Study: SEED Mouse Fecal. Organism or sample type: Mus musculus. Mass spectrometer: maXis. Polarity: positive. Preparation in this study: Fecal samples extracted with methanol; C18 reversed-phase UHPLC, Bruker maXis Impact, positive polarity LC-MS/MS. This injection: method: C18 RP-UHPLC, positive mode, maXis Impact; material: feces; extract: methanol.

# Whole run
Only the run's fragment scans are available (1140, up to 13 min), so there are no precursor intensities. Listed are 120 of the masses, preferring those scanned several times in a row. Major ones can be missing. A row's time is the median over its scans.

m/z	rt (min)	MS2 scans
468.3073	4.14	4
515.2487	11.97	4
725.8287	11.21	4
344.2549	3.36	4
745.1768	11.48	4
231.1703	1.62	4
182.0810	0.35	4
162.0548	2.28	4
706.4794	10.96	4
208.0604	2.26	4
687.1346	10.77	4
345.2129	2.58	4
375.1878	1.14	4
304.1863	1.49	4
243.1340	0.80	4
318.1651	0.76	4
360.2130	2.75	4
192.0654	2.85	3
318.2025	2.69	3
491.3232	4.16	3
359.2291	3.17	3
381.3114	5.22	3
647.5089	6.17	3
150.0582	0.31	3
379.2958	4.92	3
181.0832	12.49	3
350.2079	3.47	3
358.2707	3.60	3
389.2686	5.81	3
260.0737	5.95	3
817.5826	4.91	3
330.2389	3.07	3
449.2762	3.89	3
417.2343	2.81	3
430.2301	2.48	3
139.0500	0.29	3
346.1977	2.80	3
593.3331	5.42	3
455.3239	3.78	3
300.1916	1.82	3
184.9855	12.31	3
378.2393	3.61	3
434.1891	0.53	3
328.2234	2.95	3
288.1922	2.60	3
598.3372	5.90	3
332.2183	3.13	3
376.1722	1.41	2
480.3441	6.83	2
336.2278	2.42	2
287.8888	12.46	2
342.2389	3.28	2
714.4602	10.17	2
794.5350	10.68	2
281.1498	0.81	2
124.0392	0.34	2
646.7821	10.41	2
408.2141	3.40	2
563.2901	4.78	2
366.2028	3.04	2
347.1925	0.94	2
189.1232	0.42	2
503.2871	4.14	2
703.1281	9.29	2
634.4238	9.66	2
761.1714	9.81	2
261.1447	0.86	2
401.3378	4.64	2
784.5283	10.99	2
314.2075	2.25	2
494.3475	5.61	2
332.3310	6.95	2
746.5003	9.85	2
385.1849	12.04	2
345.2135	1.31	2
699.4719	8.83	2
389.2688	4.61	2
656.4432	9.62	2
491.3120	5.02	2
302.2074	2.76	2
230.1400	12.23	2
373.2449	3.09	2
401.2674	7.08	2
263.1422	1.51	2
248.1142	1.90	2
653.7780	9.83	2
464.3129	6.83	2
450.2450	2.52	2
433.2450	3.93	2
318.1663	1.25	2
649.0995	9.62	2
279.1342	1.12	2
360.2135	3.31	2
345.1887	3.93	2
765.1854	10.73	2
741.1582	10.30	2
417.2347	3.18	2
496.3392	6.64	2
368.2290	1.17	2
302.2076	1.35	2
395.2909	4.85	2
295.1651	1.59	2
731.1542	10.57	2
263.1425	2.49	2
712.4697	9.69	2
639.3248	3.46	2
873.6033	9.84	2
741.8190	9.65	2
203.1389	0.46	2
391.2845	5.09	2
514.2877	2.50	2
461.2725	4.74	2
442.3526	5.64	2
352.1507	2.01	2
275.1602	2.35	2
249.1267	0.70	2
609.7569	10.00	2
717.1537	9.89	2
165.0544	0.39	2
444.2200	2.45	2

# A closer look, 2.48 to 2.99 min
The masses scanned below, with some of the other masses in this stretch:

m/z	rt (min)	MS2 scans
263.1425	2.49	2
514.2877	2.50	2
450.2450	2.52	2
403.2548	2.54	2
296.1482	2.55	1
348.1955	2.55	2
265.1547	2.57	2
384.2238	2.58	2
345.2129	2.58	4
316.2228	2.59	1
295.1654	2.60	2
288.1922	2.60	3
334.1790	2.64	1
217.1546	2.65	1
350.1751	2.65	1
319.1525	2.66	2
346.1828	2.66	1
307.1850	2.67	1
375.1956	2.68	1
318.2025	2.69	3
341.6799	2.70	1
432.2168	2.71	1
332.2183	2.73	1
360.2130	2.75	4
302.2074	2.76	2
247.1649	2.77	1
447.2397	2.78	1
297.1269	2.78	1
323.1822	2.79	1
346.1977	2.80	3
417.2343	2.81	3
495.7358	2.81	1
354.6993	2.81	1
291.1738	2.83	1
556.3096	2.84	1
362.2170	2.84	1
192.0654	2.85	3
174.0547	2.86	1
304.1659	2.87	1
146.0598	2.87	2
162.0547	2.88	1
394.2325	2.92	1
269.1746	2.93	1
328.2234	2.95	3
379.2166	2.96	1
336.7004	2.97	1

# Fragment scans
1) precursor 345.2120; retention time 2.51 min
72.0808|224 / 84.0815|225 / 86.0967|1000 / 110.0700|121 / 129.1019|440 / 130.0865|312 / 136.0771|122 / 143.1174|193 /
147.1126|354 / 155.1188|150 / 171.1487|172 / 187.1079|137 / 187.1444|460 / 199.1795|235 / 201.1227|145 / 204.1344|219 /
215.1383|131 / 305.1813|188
Ion C15H29N4O5+, likely [M+H]+ of C15H28N4O5; structure open. This scan alone may not settle the call. Estimated probability 0.92.
Annotated peaks: 72.0808 C4H10N+; 84.0815 C5H10N+; 86.0967 C5H12N+; 129.1019 C6H13N2O+; 130.0865 C6H12NO2+; 143.1174 C7H15N2O+; 147.1126 C6H15N2O2+; 171.1487 C9H19N2O+; 187.1079 C8H15N2O3+; 187.1444 C9H19N2O2+; 199.1795 C11H23N2O+; 201.1227 C9H17N2O3+; 204.1344 C8H18N3O3+; 215.1383 C10H19N2O3+; 305.1813 C12H25N4O5+ (C3H4 lost)
Chance of each structure for C15H28N4O5 [M+H]+: Asn-Leu-Val, CC(C)CC(NC(=O)C(N)CC(N)=O)C(=O)NC(C(=O)O)C(C)C, p=0.06; Asn-Ile-Val, CCC(C)C(NC(=O)C(N)CC(N)=O)C(=O)NC(C(=O)O)C(C)C, p=0.06; other, p=0.88

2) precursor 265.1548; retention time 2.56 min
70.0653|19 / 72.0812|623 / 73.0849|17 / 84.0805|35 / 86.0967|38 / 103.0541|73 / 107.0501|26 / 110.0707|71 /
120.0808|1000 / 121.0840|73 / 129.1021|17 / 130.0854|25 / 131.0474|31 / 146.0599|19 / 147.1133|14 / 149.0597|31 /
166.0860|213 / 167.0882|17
Ion C14H21N2O3+, likely [M+H]+ of C14H20N2O3; structure open. Estimated probability 0.99. Likely class: Carboxylic acids and derivatives.
Annotated peaks: 72.0812 C4H10N+; 103.0541 C8H7+; 120.0808 C8H10N+; 166.0860 C9H12NO2+ (C5H9NO lost)
Chance of each structure for C14H20N2O3 [M+H]+: Valylphenylalanine, CC(C)C(N)C(=O)NC(Cc1ccccc1)C(=O)O, p=0.10; other, p=0.90

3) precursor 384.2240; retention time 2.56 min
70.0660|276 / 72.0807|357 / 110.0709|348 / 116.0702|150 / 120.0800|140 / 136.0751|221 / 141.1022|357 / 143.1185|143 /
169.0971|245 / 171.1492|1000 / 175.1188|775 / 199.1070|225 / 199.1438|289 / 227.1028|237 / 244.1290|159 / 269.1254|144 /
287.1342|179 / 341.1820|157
By mass alone: 171.1492 C9H19N2O+, 169.0971 C8H13N2O2+, 143.1185 C7H15N2O+, 141.1022 C7H13N2O+, 120.0800 C8H10N+, 116.0702 C5H10NO2+, 110.0709 C5H8N3+, 72.0807 C4H10N+. Commonly read as 110.0709 (histidine immonium), though other structures fit. Ranked ion formulas (unconfirmed): C17H30N5O5+, score 0.22. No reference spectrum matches.

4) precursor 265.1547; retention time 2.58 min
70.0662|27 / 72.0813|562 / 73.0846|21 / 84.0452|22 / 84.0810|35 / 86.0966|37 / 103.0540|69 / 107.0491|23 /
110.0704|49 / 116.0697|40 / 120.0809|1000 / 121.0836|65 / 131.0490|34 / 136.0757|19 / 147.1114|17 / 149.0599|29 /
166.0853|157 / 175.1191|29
Ion C14H21N2O3+, likely [M+H]+ of C14H20N2O3; structure open. Estimated probability 0.99.
Annotated peaks: 72.0813 C4H10N+; 103.0540 C8H7+; 120.0809 C8H10N+; 166.0853 C9H12NO2+ (C5H9NO lost)
Chance of each structure for C14H20N2O3 [M+H]+: Valylphenylalanine, CC(C)C(N)C(=O)NC(Cc1ccccc1)C(=O)O, p=0.10; other, p=0.90

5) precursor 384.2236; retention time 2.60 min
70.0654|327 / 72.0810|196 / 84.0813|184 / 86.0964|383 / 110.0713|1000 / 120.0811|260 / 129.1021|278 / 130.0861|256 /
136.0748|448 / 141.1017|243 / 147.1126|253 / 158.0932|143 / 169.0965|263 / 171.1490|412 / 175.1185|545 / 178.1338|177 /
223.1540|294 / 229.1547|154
By mass alone: 147.1126 C6H15N2O2+, 130.0861 C6H12NO2+, 129.1021 C6H13N2O+, 120.0811 C8H10N+, 86.0964 C5H12N+, 84.0813 C5H10N+, 72.0810 C4H10N+, 70.0654 C4H8N+. Commonly read as 120.0811 (phenylalanine immonium), 86.0964 (leucine or isoleucine immonium), 84.0813 (lysine or pipecolate immonium), though other structures fit. Ranked ion formulas (unconfirmed): C17H30N5O5+, score 0.28. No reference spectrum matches.

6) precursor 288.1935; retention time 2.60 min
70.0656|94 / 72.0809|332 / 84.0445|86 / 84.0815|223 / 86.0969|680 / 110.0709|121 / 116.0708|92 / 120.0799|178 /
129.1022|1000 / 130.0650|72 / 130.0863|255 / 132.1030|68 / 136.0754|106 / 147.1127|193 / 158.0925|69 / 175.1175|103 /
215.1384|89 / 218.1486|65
By mass alone: 147.1127 C6H15N2O2+, 130.0863 C6H12NO2+, 129.1022 C6H13N2O+, 120.0799 C8H10N+, 116.0708 C5H10NO2+, 110.0709 C5H8N3+, 86.0969 C5H12N+, 84.0815 C5H10N+, 84.0445 C4H6NO+, 72.0809 C4H10N+, 70.0656 C4H8N+. Commonly read as 120.0799 (phenylalanine immonium), 86.0969 (leucine or isoleucine immonium), 84.0815 (lysine or pipecolate immonium), though other structures fit. Formula: undetermined. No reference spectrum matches.

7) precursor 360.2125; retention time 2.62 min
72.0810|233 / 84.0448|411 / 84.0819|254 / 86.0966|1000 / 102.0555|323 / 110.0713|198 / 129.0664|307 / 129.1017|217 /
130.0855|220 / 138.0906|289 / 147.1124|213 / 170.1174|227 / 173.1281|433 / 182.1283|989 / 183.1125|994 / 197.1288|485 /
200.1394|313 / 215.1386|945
[M+H]+ of C16H29N3O6; a weak lead is Glu-Val-Leu, CC(C)CC(NC(=O)C(NC(=O)C(N)CCC(=O)O)C(C)C)C(=O)O or something close to it. Estimated probability 0.51.
Annotated peaks: 72.0810 C4H10N+; 84.0448 C4H6NO+; 86.0966 C5H12N+; 102.0555 C4H8NO2+; 110.0713 C5H8N3+; 129.0664 C5H9N2O2+; 129.1017 C6H13N2O+; 130.0855 C6H12NO2+; 138.0906 C8H12NO+; 147.1124 C6H15N2O2+; 170.1174 C9H16NO2+; 173.1281 C8H17N2O2+; 182.1283 C9H16N3O+; 183.1125 C9H15N2O2+; 197.1288 C10H17N2O2+; 200.1394 C9H18N3O2+; 215.1386 C10H19N2O3+
Chance of each structure for C16H29N3O6 [M+H]+: Glu-Val-Leu, CC(C)CC(NC(=O)C(NC(=O)C(N)CCC(=O)O)C(C)C)C(=O)O, p=0.11; Glu-Leu-Val, CC(C)CC(NC(=O)C(N)CCC(=O)O)C(=O)NC(C(=O)O)C(C)C, p=0.09; Glu-Val-Ile, CCC(C)C(NC(=O)C(NC(=O)C(N)CCC(=O)O)C(C)C)C(=O)O, p=0.04; Glu-Ile-Val, CCC(C)C(NC(=O)C(N)CCC(=O)O)C(=O)NC(C(=O)O)C(C)C, p=0.04; other, p=0.72

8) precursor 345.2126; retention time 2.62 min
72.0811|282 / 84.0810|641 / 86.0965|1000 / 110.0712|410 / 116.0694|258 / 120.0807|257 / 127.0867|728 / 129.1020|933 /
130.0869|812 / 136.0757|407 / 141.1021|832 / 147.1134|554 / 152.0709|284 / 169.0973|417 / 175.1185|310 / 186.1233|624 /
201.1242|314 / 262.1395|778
Ion formula probably C15H29N4O5+. Estimated probability 0.54.
Annotated peaks: 72.0811 C4H10N+; 84.0810 C5H10N+; 86.0965 C5H12N+; 110.0712 C5H8N3+; 120.0807 C8H10N+; 127.0867 C6H11N2O+; 129.1020 C6H13N2O+; 130.0869 C6H12NO2+; 136.0757 C8H10NO+; 141.1021 C7H13N2O+; 147.1134 C6H15N2O2+; 152.0709 C8H10NO2+; 169.0973 C8H13N2O2+; 175.1185 C6H15N4O2+; 186.1233 C8H16N3O2+; 201.1242 C9H17N2O3+; 262.1395 C10H20N3O5+ (C5H9N lost)

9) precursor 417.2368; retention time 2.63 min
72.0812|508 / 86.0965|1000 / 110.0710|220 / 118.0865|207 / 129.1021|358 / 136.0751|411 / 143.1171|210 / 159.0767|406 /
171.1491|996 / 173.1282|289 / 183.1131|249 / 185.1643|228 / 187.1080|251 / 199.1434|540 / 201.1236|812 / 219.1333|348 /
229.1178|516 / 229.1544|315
By mass alone: 171.1491 C9H19N2O+, 129.1021 C6H13N2O+, 118.0865 C5H12NO2+, 110.0710 C5H8N3+, 86.0965 C5H12N+, 72.0812 C4H10N+. Commonly read as 110.0710 (histidine immonium), 86.0965 (leucine or isoleucine immonium), though other structures fit. Ranked ion formulas (unconfirmed): C23H33N2O5+, score 0.14. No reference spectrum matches.

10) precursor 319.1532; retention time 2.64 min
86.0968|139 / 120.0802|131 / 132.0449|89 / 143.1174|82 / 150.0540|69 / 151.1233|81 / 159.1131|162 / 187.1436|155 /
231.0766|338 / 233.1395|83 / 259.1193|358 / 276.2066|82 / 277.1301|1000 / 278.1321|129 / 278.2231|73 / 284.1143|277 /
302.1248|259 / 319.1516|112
By mass alone: 151.1233 C9H15N2+, 120.0802 C8H10N+, 86.0968 C5H12N+. Ranked ion formulas (unconfirmed): C14H24KN4O2+, score 0.10. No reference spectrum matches.

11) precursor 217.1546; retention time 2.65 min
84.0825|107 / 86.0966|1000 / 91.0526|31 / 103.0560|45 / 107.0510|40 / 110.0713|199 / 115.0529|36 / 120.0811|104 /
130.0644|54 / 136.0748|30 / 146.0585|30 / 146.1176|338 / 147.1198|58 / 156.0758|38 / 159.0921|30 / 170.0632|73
Ion C10H21N2O3+, likely [M+H]+ of C10H20N2O3; structure open. Estimated probability 0.85. Likely class: Carboxylic acids and derivatives.
Annotated peaks: 86.0966 C5H12N+; 120.0811 C8H10N+; 146.1176 C7H16NO2+ (C3H5NO lost)

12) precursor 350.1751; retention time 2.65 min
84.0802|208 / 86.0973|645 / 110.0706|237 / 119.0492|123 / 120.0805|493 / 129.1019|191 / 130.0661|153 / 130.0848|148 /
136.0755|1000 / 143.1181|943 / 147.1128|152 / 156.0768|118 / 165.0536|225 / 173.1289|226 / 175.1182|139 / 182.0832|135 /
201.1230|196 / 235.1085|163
Ion formula probably C14H28N3O5S+. Estimated probability 0.56.
Annotated peaks: 84.0802 C5H10N+; 86.0973 C5H12N+; 110.0706 C5H8N3+; 119.0492 C8H7O+; 120.0805 C8H10N+; 129.1019 C6H13N2O+; 136.0755 C8H10NO+; 143.1181 C7H15N2O+; 147.1128 C6H15N2O2+; 156.0768 C6H10N3O2+; 173.1289 C8H17N2O2+; 182.0832 C12H10N2+•; 201.1230 C9H17N2O3+; 235.1085 C12H15N2O3+

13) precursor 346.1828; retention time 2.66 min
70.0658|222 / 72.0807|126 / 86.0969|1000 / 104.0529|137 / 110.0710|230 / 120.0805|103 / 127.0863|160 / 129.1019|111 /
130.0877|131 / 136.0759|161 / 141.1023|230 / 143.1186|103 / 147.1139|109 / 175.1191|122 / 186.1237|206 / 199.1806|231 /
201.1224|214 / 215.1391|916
By mass alone: 141.1023 C7H13N2O+, 136.0759 C8H10NO+, 120.0805 C8H10N+, 110.0710 C5H8N3+, 86.0969 C5H12N+, 72.0807 C4H10N+, 70.0658 C4H8N+. Commonly read as 136.0759 (tyrosine immonium), 110.0710 (histidine immonium), 86.0969 (leucine or isoleucine immonium), though other structures fit. Formula: undetermined. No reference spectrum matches.

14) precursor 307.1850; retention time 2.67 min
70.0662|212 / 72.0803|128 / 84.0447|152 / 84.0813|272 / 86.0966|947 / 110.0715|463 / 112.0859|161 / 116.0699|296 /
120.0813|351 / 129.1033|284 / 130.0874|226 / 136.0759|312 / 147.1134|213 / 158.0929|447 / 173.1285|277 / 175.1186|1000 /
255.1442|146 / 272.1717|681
By mass alone: 173.1285 C8H17N2O2+, 136.0759 C8H10NO+, 120.0813 C8H10N+, 116.0699 C5H10NO2+, 86.0966 C5H12N+, 84.0813 C5H10N+, 84.0447 C4H6NO+, 72.0803 C4H10N+. Commonly read as 136.0759 (tyrosine immonium), 120.0813 (phenylalanine immonium), 86.0966 (leucine or isoleucine immonium), though other structures fit. Formula: undetermined. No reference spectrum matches.

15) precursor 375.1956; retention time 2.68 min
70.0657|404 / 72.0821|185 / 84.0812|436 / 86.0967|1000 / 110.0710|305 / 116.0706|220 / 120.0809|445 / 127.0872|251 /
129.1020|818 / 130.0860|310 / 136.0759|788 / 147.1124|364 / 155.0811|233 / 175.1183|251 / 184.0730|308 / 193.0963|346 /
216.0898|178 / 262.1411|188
By mass alone: 147.1124 C6H15N2O2+, 136.0759 C8H10NO+, 127.0872 C6H11N2O+, 120.0809 C8H10N+, 116.0706 C5H10NO2+, 110.0710 C5H8N3+, 86.0967 C5H12N+, 84.0812 C5H10N+, 70.0657 C4H8N+. Commonly read as 136.0759 (tyrosine immonium), 120.0809 (phenylalanine immonium), 110.0710 (histidine immonium), though other structures fit. Formula: undetermined. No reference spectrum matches.

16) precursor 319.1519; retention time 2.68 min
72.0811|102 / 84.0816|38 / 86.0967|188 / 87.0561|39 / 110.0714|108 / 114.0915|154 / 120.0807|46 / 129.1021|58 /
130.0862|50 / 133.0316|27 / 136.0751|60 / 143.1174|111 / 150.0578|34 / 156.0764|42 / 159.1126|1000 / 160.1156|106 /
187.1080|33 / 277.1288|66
Ion formula probably C14H19N6O3+. This scan alone may not settle the call. Estimated probability 0.73.
Annotated peaks: 72.0811 C4H10N+; 86.0967 C5H12N+; 110.0714 C5H8N3+; 114.0915 C6H12NO+; 120.0807 C8H10N+; 129.1021 C6H13N2O+; 130.0862 C6H12NO2+; 136.0751 C8H10NO+; 143.1174 C7H15N2O+; 156.0764 C6H10N3O2+; 159.1126 C7H15N2O2+; 277.1288 C13H17N4O3+ (CH2N2 lost)

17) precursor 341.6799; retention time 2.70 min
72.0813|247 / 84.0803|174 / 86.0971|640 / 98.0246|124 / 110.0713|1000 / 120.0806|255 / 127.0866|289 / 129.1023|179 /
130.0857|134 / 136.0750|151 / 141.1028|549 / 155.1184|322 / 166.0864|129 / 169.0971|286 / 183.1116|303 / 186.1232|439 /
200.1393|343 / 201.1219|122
By mass alone: 141.1028 C7H13N2O+, 129.1023 C6H13N2O+, 127.0866 C6H11N2O+, 120.0806 C8H10N+, 86.0971 C5H12N+, 84.0803 C5H10N+, 72.0813 C4H10N+. Commonly read as 120.0806 (phenylalanine immonium), 86.0971 (leucine or isoleucine immonium), 84.0803 (lysine or pipecolate immonium), though other structures fit. Formula: undetermined. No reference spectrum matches.

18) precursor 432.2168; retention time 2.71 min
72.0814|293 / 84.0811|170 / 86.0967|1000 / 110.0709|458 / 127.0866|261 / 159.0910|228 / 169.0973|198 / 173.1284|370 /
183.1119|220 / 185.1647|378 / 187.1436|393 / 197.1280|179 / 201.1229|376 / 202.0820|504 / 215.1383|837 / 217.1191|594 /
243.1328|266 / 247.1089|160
By mass alone: 173.1284 C8H17N2O2+, 169.0973 C8H13N2O2+, 159.0910 C10H11N2+, 127.0866 C6H11N2O+, 110.0709 C5H8N3+, 86.0967 C5H12N+, 84.0811 C5H10N+, 72.0814 C4H10N+. Commonly read as 159.0910 (tryptophan immonium), 110.0709 (histidine immonium), 84.0811 (lysine or pipecolate immonium), though other structures fit. Ranked ion formulas (unconfirmed): C19H34N3O6S+, score 0.11. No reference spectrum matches.

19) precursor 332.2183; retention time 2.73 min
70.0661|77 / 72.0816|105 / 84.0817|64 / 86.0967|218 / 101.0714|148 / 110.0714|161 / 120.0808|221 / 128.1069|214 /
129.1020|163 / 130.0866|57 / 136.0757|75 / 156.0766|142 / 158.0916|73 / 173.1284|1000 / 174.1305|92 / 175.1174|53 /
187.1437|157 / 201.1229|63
Ion C15H30N3O5+, likely [M+H]+ of C15H29N3O5; structure open. Estimated probability 0.97.
Annotated peaks: 72.0816 C4H10N+; 86.0967 C5H12N+; 101.0714 C4H9N2O+; 110.0714 C5H8N3+; 120.0808 C8H10N+; 128.1069 C7H14NO+; 129.1020 C6H13N2O+; 130.0866 C6H12NO2+; 136.0757 C8H10NO+; 156.0766 C6H10N3O2+; 158.0916 C6H12N3O2+; 173.1284 C8H17N2O2+; 187.1437 C9H19N2O2+; 201.1229 C9H17N2O3+
Chance of each structure for C15H29N3O5 [M+H]+: Thr-Val-Ile, CCC(C)C(NC(=O)C(NC(=O)C(N)C(C)O)C(C)C)C(=O)O, p=0.19; Thr-Val-Leu, CC(C)CC(NC(=O)C(NC(=O)C(N)C(C)O)C(C)C)C(=O)O, p=0.17; other, p=0.64

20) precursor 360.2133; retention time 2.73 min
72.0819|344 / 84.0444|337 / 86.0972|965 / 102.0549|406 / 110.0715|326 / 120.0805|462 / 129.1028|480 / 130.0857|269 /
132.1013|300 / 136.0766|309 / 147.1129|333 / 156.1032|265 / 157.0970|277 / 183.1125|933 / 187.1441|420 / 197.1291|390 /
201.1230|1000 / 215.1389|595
[M+H]+ of C16H29N3O6; a weak lead is Glu-Val-Leu, CC(C)CC(NC(=O)C(NC(=O)C(N)CCC(=O)O)C(C)C)C(=O)O or something close to it. Estimated probability 0.51.
Annotated peaks: 84.0444 C4H6NO+; 86.0972 C5H12N+; 102.0549 C4H8NO2+; 110.0715 C5H8N3+; 120.0805 C8H10N+; 129.1028 C6H13N2O+; 130.0857 C6H12NO2+; 132.1013 C6H14NO2+; 147.1129 C6H15N2O2+; 157.0970 C7H13N2O2+; 183.1125 C9H15N2O2+; 187.1441 C9H19N2O2+; 197.1291 C10H17N2O2+; 201.1230 C9H17N2O3+; 215.1389 C10H19N2O3+
Chance of each structure for C16H29N3O6 [M+H]+: Glu-Val-Leu, CC(C)CC(NC(=O)C(NC(=O)C(N)CCC(=O)O)C(C)C)C(=O)O, p=0.11; Glu-Leu-Val, CC(C)CC(NC(=O)C(N)CCC(=O)O)C(=O)NC(C(=O)O)C(C)C, p=0.09; Glu-Val-Ile, CCC(C)C(NC(=O)C(NC(=O)C(N)CCC(=O)O)C(C)C)C(=O)O, p=0.04; Glu-Ile-Val, CCC(C)C(NC(=O)C(N)CCC(=O)O)C(=O)NC(C(=O)O)C(C)C, p=0.04; other, p=0.72

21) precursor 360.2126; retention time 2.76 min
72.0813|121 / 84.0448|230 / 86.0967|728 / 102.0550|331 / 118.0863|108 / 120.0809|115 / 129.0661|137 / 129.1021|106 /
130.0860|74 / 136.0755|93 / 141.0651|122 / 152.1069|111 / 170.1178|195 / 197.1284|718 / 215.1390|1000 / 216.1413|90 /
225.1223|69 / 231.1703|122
[M+H]+ of C16H29N3O6; a weak lead is Glu-Ile-Val, CCC(C)C(NC(=O)C(N)CCC(=O)O)C(=O)NC(C(=O)O)C(C)C or something close to it. Estimated probability 0.51. Likely class: Polypeptides.
Annotated peaks: 72.0813 C4H10N+; 84.0448 C4H6NO+; 86.0967 C5H12N+; 102.0550 C4H8NO2+; 118.0863 C5H12NO2+; 120.0809 C8H10N+; 129.0661 C5H9N2O2+; 129.1021 C6H13N2O+; 130.0860 C6H12NO2+; 136.0755 C8H10NO+; 141.0651 C6H9N2O2+; 152.1069 C9H14NO+; 170.1178 C9H16NO2+; 197.1284 C10H17N2O2+; 215.1390 C10H19N2O3+; 225.1223 C11H17N2O3+; 231.1703 C11H23N2O3+
Chance of each structure for C16H29N3O6 [M+H]+: Glu-Ile-Val, CCC(C)C(NC(=O)C(N)CCC(=O)O)C(=O)NC(C(=O)O)C(C)C, p=0.34; Glu-Leu-Val, CC(C)CC(NC(=O)C(N)CCC(=O)O)C(=O)NC(C(=O)O)C(C)C, p=0.09; other, p=0.57

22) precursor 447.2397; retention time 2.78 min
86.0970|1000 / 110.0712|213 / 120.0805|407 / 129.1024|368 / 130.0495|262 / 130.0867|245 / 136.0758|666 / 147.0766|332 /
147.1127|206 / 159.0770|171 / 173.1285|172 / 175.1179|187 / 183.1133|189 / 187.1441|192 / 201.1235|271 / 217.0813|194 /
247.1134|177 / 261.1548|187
By mass alone: 173.1285 C8H17N2O2+, 147.1127 C6H15N2O2+, 147.0766 C5H11N2O3+, 136.0758 C8H10NO+, 130.0867 C6H12NO2+, 130.0495 C5H8NO3+, 129.1024 C6H13N2O+, 120.0805 C8H10N+, 110.0712 C5H8N3+, 86.0970 C5H12N+. Commonly read as 136.0758 (tyrosine immonium), 120.0805 (phenylalanine immonium), 110.0712 (histidine immonium), though other structures fit. Formula: undetermined. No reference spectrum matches.

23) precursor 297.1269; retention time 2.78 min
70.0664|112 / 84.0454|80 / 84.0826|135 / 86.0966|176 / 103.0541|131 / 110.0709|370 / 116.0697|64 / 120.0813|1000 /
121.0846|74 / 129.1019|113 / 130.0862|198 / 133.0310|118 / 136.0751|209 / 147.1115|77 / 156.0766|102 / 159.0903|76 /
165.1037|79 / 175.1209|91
[M+H]+ of C14H20N2O3S; a weak lead is H-Phe-Met-OH, CSCCC(NC(=O)C(N)Cc1ccccc1)C(=O)O or something close to it. Estimated probability 0.66. Likely class: Carboxylic acids and derivatives.
Annotated peaks: 86.0966 C5H12N+; 103.0541 C8H7+; 116.0697 C5H10NO2+; 120.0813 C8H10N+; 129.1019 C6H13N2O+; 130.0862 C6H12NO2+; 133.0310 C5H9O2S+; 136.0751 C8H10NO+

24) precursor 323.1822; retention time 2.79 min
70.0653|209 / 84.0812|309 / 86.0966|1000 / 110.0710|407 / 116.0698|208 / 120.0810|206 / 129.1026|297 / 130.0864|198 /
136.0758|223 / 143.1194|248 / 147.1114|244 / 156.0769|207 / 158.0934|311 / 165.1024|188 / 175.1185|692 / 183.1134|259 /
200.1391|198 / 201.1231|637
Precursor loses C6H12O6 to 143.1194. By mass alone: 130.0864 C6H12NO2+, 129.1026 C6H13N2O+, 120.0810 C8H10N+, 116.0698 C5H10NO2+, 110.0710 C5H8N3+, 86.0966 C5H12N+, 84.0812 C5H10N+, 70.0653 C4H8N+. Commonly read as 120.0810 (phenylalanine immonium), 110.0710 (histidine immonium), 86.0966 (leucine or isoleucine immonium), though other structures fit. Ranked ion formulas (unconfirmed): C14H23N6O3+, score 0.18. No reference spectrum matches.

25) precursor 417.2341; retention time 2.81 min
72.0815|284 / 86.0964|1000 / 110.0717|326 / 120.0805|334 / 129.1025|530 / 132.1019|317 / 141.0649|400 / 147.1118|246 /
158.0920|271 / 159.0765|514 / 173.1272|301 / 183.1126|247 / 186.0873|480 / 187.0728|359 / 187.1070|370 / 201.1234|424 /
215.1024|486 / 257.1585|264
By mass alone: 159.0765 C6H11N2O3+, 158.0920 C6H12N3O2+, 141.0649 C6H9N2O2+, 132.1019 C6H14NO2+, 129.1025 C6H13N2O+, 120.0805 C8H10N+, 86.0964 C5H12N+, 72.0815 C4H10N+. Commonly read as 120.0805 (phenylalanine immonium), 86.0964 (leucine or isoleucine immonium), though other structures fit. Ranked ion formulas (unconfirmed): C18H33N4O7+, score 0.15. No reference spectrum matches.

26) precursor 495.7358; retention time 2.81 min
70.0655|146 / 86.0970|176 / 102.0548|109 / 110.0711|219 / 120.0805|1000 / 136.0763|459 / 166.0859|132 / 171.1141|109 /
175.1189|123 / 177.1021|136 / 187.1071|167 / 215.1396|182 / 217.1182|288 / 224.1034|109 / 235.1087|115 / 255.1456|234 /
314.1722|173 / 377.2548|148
By mass alone: 136.0763 C8H10NO+, 120.0805 C8H10N+, 110.0711 C5H8N3+, 102.0548 C4H8NO2+, 86.0970 C5H12N+, 70.0655 C4H8N+. Commonly read as 136.0763 (tyrosine immonium), 120.0805 (phenylalanine immonium), 110.0711 (histidine immonium), though other structures fit. Formula: undetermined. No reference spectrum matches.

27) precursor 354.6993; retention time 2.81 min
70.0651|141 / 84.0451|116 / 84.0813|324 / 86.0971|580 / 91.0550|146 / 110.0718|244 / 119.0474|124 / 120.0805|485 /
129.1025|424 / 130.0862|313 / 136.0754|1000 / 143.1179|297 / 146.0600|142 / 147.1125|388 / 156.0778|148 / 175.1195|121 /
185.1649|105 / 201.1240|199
By mass alone: 147.1125 C6H15N2O2+, 143.1179 C7H15N2O+, 130.0862 C6H12NO2+, 129.1025 C6H13N2O+, 120.0805 C8H10N+, 86.0971 C5H12N+, 84.0813 C5H10N+, 84.0451 C4H6NO+, 70.0651 C4H8N+. Commonly read as 120.0805 (phenylalanine immonium), 86.0971 (leucine or isoleucine immonium), 84.0813 (lysine or pipecolate immonium), though other structures fit. Formula: undetermined. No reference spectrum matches.

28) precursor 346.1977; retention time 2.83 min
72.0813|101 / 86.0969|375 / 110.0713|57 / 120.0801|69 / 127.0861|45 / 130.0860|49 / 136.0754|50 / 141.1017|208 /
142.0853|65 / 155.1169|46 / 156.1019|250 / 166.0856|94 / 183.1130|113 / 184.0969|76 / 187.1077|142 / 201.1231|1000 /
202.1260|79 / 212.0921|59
Ion C15H28N3O6+, likely [M+H]+ of C15H27N3O6; structure open. Estimated probability 0.96.
Annotated peaks: 72.0813 C4H10N+; 86.0969 C5H12N+; 110.0713 C5H8N3+; 120.0801 C8H10N+; 127.0861 C6H11N2O+; 130.0860 C6H12NO2+; 136.0754 C8H10NO+; 141.1017 C7H13N2O+; 142.0853 C7H12NO2+; 155.1169 C8H15N2O+; 156.1019 C8H14NO2+; 166.0856 C9H12NO2+; 183.1130 C9H15N2O2+; 184.0969 C9H14NO3+; 187.1077 C8H15N2O3+; 201.1231 C9H17N2O3+; 212.0921 C10H14NO4+
Chance of each structure for C15H27N3O6 [M+H]+: Asp-Ile-Val, CCC(C)C(NC(=O)C(N)CC(=O)O)C(=O)NC(C(=O)O)C(C)C, p=0.15; Asp-Leu-Val, CC(C)CC(NC(=O)C(N)CC(=O)O)C(=O)NC(C(=O)O)C(C)C, p=0.12; other, p=0.73

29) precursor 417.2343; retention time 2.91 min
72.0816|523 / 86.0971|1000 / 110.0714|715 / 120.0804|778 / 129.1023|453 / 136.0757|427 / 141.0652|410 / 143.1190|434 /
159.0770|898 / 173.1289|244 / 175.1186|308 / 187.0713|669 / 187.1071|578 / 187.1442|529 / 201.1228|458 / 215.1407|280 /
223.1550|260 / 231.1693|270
By mass alone: 141.0652 C6H9N2O2+, 136.0757 C8H10NO+, 129.1023 C6H13N2O+, 120.0804 C8H10N+, 86.0971 C5H12N+. Commonly read as 136.0757 (tyrosine immonium), 120.0804 (phenylalanine immonium), 86.0971 (leucine or isoleucine immonium), though other structures fit. Ranked ion formulas (unconfirmed): C18H33N4O7+, score 0.10. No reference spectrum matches.

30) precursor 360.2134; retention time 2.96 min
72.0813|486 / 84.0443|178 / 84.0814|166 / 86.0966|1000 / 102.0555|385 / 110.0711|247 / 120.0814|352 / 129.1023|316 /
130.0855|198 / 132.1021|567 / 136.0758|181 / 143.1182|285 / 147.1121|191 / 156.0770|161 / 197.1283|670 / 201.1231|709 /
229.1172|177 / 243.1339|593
Ion C16H30N3O6+, likely [M+H]+ of C16H29N3O6; structure open. Estimated probability 0.97.
Annotated peaks: 72.0813 C4H10N+; 84.0443 C4H6NO+; 84.0814 C5H10N+; 86.0966 C5H12N+; 102.0555 C4H8NO2+; 110.0711 C5H8N3+; 120.0814 C8H10N+; 129.1023 C6H13N2O+; 130.0855 C6H12NO2+; 132.1021 C6H14NO2+; 136.0758 C8H10NO+; 143.1182 C7H15N2O+; 147.1121 C6H15N2O2+; 156.0770 C6H10N3O2+; 197.1283 C10H17N2O2+; 201.1231 C9H17N2O3+; 229.1172 C10H17N2O4+; 243.1339 C11H19N2O4+
Chance of each structure for C16H29N3O6 [M+H]+: Val-Glu-Leu, CC(C)CC(NC(=O)C(CCC(=O)O)NC(=O)C(N)C(C)C)C(=O)O, p=0.11; Glu-Leu-Val, CC(C)CC(NC(=O)C(N)CCC(=O)O)C(=O)NC(C(=O)O)C(C)C, p=0.06; Val-Glu-Ile, CCC(C)C(NC(=O)C(CCC(=O)O)NC(=O)C(N)C(C)C)C(=O)O, p=0.06; Glu-Val-Leu, CC(C)CC(NC(=O)C(NC(=O)C(N)CCC(=O)O)C(C)C)C(=O)O, p=0.04; Glu-Ile-Val, CCC(C)C(NC(=O)C(N)CCC(=O)O)C(=O)NC(C(=O)O)C(C)C, p=0.03; other, p=0.70

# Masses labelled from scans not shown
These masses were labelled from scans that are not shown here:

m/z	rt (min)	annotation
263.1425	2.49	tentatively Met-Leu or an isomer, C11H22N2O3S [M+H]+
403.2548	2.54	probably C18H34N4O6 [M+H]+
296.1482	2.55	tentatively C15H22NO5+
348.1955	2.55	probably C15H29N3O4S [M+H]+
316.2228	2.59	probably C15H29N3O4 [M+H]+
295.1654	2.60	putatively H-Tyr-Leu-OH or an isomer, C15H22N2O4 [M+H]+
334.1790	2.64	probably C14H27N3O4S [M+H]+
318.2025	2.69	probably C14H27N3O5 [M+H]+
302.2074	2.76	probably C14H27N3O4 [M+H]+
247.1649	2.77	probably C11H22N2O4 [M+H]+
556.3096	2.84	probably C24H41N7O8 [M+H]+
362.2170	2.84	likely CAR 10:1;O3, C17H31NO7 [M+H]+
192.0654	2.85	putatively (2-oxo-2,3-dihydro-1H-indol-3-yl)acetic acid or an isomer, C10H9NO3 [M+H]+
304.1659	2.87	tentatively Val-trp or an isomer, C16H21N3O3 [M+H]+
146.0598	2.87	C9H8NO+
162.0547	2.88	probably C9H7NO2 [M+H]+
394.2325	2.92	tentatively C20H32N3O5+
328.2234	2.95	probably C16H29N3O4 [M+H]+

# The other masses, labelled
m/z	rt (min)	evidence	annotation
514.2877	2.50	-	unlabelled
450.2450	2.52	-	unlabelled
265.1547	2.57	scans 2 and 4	probably C14H20N2O3 [M+H]+
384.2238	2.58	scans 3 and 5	unlabelled
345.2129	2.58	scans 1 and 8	probably C15H28N4O5 [M+H]+
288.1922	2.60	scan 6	unlabelled
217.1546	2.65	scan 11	probably C10H20N2O3 [M+H]+
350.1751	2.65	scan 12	tentatively C14H28N3O5S+
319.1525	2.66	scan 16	tentatively C14H19N6O3+
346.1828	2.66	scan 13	unlabelled
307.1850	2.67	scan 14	unlabelled
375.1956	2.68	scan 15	unlabelled
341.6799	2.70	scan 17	unlabelled
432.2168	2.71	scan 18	unlabelled
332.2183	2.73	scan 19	probably C15H29N3O5 [M+H]+
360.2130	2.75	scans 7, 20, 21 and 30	tentatively Glu-Val-Leu or an isomer, C16H29N3O6 [M+H]+
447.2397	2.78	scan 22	unlabelled
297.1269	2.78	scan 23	tentatively H-Phe-Met-OH or an isomer, C14H20N2O3S [M+H]+
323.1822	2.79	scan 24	unlabelled
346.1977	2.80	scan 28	probably C15H27N3O6 [M+H]+
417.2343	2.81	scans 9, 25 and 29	unlabelled
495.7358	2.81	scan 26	unlabelled
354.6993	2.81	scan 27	unlabelled
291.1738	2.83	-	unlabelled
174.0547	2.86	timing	probably [M+H-H2O]+ of the molecule that gives 192.0654 (putatively (2-oxo-2,3-dihydro-1H-indol-3-yl)acetic acid or an isomer)
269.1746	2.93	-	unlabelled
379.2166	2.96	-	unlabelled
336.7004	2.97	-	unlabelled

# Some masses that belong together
- At 2.85 min, 2 masses probably come from one molecule, putatively (2-oxo-2,3-dihydro-1H-indol-3-yl)acetic acid or an isomer (C10H9NO3): 192.0654 [M+H]+ and 174.0547 [M+H-H2O]+.